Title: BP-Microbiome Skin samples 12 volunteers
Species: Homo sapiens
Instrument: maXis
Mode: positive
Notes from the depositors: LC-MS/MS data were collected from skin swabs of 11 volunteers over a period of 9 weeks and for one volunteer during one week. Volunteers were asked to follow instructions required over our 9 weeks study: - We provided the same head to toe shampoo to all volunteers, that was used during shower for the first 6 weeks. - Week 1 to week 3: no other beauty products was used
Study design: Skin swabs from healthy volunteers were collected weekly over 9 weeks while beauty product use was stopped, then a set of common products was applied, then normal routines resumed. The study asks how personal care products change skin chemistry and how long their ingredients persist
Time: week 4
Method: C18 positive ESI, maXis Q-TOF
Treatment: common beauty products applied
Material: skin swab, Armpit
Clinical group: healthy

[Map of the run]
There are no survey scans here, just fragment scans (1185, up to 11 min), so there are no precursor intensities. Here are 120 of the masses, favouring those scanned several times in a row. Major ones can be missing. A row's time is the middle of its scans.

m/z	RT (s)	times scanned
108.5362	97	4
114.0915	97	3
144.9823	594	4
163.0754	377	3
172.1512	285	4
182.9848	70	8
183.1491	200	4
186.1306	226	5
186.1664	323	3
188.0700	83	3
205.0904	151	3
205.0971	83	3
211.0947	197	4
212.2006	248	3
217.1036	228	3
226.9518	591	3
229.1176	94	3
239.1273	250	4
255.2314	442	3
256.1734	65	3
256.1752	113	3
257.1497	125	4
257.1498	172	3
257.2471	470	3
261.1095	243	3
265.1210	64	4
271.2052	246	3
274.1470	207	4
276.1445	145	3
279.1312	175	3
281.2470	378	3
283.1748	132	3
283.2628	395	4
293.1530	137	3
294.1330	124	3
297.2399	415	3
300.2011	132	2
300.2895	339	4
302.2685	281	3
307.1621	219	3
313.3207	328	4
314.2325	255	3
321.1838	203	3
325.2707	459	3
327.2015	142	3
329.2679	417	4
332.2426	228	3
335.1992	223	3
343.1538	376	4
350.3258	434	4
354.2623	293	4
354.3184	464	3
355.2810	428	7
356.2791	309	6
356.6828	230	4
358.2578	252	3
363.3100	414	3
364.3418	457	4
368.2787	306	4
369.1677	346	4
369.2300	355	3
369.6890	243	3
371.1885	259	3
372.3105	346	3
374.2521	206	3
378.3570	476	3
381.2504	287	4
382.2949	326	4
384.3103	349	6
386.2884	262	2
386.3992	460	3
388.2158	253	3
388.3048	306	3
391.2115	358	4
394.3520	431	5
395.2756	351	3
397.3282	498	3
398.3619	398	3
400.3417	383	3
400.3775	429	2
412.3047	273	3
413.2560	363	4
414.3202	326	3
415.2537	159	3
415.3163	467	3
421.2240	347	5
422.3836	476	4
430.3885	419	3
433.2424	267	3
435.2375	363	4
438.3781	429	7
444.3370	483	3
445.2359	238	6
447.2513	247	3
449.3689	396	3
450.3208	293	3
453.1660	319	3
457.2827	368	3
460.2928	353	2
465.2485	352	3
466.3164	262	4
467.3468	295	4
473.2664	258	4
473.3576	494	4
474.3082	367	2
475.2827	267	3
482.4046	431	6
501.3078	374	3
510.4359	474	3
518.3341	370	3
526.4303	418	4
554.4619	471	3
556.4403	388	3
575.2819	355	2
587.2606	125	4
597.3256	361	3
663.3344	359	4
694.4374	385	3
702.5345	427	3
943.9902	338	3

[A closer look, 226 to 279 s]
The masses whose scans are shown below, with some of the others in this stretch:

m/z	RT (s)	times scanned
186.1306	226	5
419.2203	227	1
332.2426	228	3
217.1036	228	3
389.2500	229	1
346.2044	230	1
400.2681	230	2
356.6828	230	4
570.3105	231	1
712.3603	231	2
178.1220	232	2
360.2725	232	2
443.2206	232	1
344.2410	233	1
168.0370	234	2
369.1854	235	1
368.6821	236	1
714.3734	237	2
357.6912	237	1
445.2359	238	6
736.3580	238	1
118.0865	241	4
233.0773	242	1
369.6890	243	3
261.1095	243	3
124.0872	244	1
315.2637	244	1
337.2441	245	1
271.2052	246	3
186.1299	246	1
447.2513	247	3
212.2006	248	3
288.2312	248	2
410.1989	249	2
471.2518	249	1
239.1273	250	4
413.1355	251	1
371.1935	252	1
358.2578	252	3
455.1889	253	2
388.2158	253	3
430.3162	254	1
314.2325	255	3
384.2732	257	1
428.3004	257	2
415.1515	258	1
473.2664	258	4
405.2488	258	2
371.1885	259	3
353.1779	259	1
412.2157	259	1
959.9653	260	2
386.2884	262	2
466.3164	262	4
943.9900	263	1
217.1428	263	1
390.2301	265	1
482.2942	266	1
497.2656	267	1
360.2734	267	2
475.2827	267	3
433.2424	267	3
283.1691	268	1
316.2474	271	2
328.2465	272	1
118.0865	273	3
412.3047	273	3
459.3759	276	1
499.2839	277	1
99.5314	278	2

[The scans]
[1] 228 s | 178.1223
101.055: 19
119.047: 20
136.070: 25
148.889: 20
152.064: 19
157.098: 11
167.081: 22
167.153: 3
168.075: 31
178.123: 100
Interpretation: Composition C11H16NO+; not identified further. A better scan would help confirm this. Much of the strong signal is not assigned to this ion.

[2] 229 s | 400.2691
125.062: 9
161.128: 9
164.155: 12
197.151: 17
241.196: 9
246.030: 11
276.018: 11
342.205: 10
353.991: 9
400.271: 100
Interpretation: No annotation.

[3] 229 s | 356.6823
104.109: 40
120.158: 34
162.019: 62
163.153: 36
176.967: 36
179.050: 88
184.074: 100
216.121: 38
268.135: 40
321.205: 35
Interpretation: Unknown.

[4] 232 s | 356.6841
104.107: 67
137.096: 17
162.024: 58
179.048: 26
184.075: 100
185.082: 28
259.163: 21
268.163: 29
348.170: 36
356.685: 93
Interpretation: Small ions: 104.107 C5H14NO+.

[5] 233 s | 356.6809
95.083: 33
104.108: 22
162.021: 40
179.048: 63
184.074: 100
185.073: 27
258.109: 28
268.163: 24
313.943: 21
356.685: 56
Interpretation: Small ions: 104.108 C5H14NO+.

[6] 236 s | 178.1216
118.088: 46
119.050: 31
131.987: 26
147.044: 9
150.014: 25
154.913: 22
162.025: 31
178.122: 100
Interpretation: Tentative composition C11H16NO+. A better scan would help confirm this.

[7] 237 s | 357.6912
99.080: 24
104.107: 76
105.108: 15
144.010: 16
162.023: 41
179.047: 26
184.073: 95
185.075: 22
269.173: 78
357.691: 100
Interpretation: Small ions: 104.107 C5H14NO+.

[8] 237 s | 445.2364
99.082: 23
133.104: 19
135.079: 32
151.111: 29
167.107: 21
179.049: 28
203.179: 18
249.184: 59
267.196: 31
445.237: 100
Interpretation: C21H37N2O6S+; most likely C21H36N2O6S as [M+H]+. No structure assigned. A better scan would help confirm this. Estimated probability 0.73.
Fragment ions: 445.237: C21H37N2O6S+ (precursor) | 267.196: C16H27O3+ | 249.184: C16H25O2+ | 203.179: C15H23+ | 167.107: C10H15O2+ | 151.111: C10H15O+ | 135.079: C9H11O+ | 133.104: C7H17S+ | 99.082: C6H11O+

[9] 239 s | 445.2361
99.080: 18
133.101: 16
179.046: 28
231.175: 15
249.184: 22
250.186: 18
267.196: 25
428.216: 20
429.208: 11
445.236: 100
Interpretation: C21H37N2O6S+; most likely C21H36N2O6S as [M+H]+. No structure assigned. A better scan would help confirm this. Estimated probability 0.73.
Fragment ions: 445.236: C21H37N2O6S+ (precursor) | 429.208: C20H33N2O6S+ (CH4 lost) | 267.196: C16H27O3+ | 249.184: C16H25O2+ | 231.175: C16H23O+ | 179.046: C8H7N2O3+ | 133.101: C10H13+ | 99.080: C6H11O+

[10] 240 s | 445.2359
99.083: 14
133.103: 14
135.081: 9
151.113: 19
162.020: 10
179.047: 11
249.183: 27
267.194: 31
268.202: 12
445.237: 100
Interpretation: C21H37N2O6S+; most likely C21H36N2O6S as [M+H]+. No structure assigned. Estimated probability 0.75.
Fragment ions: 445.237: C21H37N2O6S+ (precursor) | 267.194: C16H27O3+ | 151.113: C10H15O+ | 135.081: C9H11O+

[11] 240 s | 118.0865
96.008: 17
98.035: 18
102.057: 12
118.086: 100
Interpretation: Tentative composition C5H12NO2+.

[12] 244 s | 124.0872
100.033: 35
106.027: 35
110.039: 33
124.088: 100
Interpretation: Tentative composition C6H10N3+. A better scan would help confirm this.

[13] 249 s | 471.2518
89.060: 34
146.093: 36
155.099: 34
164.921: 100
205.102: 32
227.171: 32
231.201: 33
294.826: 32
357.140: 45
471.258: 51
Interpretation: Small ions: 89.060 C4H9O2+.

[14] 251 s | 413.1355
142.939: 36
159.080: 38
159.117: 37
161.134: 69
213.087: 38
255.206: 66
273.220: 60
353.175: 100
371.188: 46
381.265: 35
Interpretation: Small ions: 159.117 C12H15+.

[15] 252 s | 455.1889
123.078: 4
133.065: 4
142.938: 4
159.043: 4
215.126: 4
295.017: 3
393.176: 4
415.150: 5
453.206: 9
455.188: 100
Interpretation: Composition C20H32NaO10+; not identified further. Another ion of the same compound would help confirm this.

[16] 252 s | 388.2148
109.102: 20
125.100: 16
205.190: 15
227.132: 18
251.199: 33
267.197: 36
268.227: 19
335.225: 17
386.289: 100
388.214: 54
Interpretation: Tentative composition C19H34NO5S+. Another ion of the same compound would help confirm this.

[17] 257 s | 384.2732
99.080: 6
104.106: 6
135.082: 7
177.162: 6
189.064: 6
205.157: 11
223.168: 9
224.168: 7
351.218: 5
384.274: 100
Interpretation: Tentative composition C21H38NO5+. A better scan would help confirm this.

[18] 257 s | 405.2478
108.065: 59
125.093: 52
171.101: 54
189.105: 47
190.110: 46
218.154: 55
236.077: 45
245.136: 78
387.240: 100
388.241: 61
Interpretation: Tentative composition C21H35F2O5+. A better scan would help confirm this. Much of the strong signal is not assigned to this ion.

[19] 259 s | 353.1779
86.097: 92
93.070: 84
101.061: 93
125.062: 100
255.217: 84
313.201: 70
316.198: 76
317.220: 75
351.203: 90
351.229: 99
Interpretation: Small ions: 93.070 C7H9+, 86.097 C5H12N+.

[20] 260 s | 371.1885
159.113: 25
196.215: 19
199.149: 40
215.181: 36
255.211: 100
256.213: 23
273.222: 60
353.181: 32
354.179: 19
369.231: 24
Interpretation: Composition C19H31O5S+; not identified further. Much of the strong signal is not assigned to this ion.

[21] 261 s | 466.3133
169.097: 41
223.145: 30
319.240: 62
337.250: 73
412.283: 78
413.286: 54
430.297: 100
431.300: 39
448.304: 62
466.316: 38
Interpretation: [M+H]+ of C26H43NO6; a weak lead is glycocholic acid, CC(CCC(=O)NCC(=O)O)C1CCC2C3C(O)CC4CC(O)CCC4(C)C3CC(O)C12C or something close to it. A better scan would help confirm this. Estimated probability 0.53.
Fragment ions: 466.316: C26H44NO6+ (precursor) | 448.304: C26H42NO5+ (H2O lost) | 430.297: C26H40NO4+ (2 H2O lost) | 413.286: C23H41O6+ (C3H3N lost) | 412.283: C26H38NO3+ (3 H2O lost) | 337.250: C24H33O+ | 319.240: C24H31+

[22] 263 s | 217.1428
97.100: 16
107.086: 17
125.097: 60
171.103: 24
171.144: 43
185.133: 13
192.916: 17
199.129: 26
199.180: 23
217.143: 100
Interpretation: Composition C11H21O4+; not identified further. A better scan would help confirm this.

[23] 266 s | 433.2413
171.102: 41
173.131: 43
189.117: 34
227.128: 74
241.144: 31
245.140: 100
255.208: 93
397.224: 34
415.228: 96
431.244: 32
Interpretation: Tentative composition C21H37O9+.
Fragment ions: 415.228: C21H35O8+ (H2O lost) | 397.224: C21H33O7+ (2 H2O lost) | 255.208: C19H27+ | 245.140: C12H21O5+ | 241.144: C13H21O4+ | 227.128: C12H19O4+ | 173.131: C13H17+ | 171.102: C9H15O3+

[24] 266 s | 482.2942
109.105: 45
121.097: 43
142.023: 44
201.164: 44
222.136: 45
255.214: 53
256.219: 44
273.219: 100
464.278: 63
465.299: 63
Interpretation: Tentative composition C26H44NO5S+. Another ion of the same compound would help confirm this. Estimated probability 0.76.
Fragment ions: 464.278: C26H42NO4S+ (H2O lost) | 273.219: C19H29O+ | 255.214: C16H31S+ | 201.164: C15H21+

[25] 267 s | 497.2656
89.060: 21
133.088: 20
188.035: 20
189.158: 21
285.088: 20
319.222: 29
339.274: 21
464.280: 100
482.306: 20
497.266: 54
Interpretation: Tentative composition C25H41N2O6S+. A better scan would help confirm this. Estimated probability 0.70.
Fragment ions: 497.266: C25H41N2O6S+ (precursor) | 339.274: C21H39OS+ | 285.088: C12H17N2O4S+ | 189.158: C9H21N2O2+ | 188.035: C10H6NO3+

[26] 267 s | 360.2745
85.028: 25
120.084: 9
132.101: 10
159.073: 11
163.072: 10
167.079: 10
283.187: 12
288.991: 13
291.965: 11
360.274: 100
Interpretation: Tentative composition C19H38NO5+.

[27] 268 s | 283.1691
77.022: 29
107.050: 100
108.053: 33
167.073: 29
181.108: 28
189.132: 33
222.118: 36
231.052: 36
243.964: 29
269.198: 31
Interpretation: Tentative composition C19H23O2+. A better scan would help confirm this. Much of the strong signal is not assigned to this ion.

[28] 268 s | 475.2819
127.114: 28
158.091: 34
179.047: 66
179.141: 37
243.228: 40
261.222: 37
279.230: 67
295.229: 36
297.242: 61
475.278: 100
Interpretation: Tentative composition C23H43N2O6S+. A better scan would help confirm this. Estimated probability 0.70.
Fragment ions: 297.242: C18H33O3+

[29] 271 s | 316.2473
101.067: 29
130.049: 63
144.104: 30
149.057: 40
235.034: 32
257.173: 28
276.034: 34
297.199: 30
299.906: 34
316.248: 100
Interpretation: Tentative composition C17H34NO4+. Much of the strong signal is not assigned to this ion.

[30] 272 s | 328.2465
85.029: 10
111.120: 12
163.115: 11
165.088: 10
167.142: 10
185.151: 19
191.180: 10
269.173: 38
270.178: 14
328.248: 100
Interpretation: A weak lead: CAR 11:0;O, C18H35NO5, [M+H-H2O]+.

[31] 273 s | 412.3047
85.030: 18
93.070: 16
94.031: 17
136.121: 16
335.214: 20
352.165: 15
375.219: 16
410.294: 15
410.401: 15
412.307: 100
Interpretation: Tentative composition C23H42NO5+. A better scan would help confirm this. Much of the strong signal is not assigned to this ion.

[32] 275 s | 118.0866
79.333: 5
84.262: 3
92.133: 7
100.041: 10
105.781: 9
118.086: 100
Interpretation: Tentative composition C5H12NO2+. A better scan would help confirm this.

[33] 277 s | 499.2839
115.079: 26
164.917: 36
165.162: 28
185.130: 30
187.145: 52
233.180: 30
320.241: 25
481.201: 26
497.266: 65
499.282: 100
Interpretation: Tentative composition C25H43N2O6S+. A better scan would help confirm this. Estimated probability 0.77.
Fragment ions: 499.282: C25H43N2O6S+ (precursor) | 187.145: C9H19N2O2+ | 185.130: C9H17N2O2+ | 165.162: C12H21+

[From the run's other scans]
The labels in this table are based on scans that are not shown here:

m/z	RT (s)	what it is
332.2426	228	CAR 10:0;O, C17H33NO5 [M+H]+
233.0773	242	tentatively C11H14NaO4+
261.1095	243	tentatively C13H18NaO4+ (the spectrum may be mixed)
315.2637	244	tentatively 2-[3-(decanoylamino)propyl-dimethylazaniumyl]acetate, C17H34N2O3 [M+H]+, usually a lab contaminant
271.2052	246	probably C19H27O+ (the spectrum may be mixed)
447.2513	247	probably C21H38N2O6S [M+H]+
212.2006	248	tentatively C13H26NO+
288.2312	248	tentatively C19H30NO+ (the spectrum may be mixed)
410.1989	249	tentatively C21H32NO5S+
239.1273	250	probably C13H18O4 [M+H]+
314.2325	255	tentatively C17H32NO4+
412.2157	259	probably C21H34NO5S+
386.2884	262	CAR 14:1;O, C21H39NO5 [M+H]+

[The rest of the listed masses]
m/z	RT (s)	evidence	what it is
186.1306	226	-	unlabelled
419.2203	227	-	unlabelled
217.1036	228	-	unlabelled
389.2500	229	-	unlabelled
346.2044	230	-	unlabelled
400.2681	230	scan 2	unlabelled
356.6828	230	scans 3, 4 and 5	unlabelled
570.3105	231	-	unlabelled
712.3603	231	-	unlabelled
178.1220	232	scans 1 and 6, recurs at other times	probably C11H16NO+ (the spectrum may be mixed) (perhaps background, or a peak's tail)
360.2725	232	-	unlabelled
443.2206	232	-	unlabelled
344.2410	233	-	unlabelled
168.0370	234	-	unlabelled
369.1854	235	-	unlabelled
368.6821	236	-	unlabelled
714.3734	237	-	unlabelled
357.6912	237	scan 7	unlabelled
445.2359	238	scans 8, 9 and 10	probably C21H36N2O6S [M+H]+
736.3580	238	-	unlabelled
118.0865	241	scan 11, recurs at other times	tentatively C5H12NO2+ (perhaps background, or a peak's tail)
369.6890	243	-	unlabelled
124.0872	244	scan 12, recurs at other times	tentatively C6H10N3+ (perhaps background, or a peak's tail)
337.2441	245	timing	probably [M+Na]+ of the molecule that gives 315.2637 (C17H34N2O3), usually a lab contaminant
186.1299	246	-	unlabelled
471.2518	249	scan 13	unlabelled
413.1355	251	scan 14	unlabelled
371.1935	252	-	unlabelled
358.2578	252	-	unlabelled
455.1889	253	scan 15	probably C20H32NaO10+
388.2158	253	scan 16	tentatively C19H34NO5S+
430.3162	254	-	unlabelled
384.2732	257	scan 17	tentatively C21H38NO5+
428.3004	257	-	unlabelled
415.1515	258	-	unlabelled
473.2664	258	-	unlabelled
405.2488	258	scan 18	tentatively C21H35F2O5+ (the spectrum may be mixed)
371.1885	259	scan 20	probably C19H31O5S+ (the spectrum may be mixed)
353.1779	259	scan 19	unlabelled
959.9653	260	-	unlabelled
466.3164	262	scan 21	tentatively glycocholic acid or an isomer, C26H43NO6 [M+H]+
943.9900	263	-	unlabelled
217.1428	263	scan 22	probably C11H21O4+
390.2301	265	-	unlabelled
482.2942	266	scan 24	tentatively C26H44NO5S+
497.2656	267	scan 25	tentatively C25H41N2O6S+
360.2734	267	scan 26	tentatively C19H38NO5+
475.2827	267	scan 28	tentatively C23H43N2O6S+
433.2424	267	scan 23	tentatively C21H37O9+
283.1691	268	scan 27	tentatively C19H23O2+ (the spectrum may be mixed)
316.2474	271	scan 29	tentatively C17H34NO4+ (the spectrum may be mixed)
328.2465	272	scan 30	tentatively CAR 11:0;O, C18H35NO5 [M+H-H2O]+
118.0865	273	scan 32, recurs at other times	tentatively C5H12NO2+ (perhaps background, or a peak's tail)
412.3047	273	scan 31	tentatively C23H42NO5+ (the spectrum may be mixed)
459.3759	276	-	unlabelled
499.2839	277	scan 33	tentatively C25H43N2O6S+
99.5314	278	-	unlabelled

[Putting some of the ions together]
- At 244 s, 2 masses probably come from one molecule, tentatively 2-[3-(decanoylamino)propyl-dimethylazaniumyl]acetate (C17H34N2O3), usually a lab contaminant: 315.2637 [M+H]+ and 337.2441 [M+Na]+.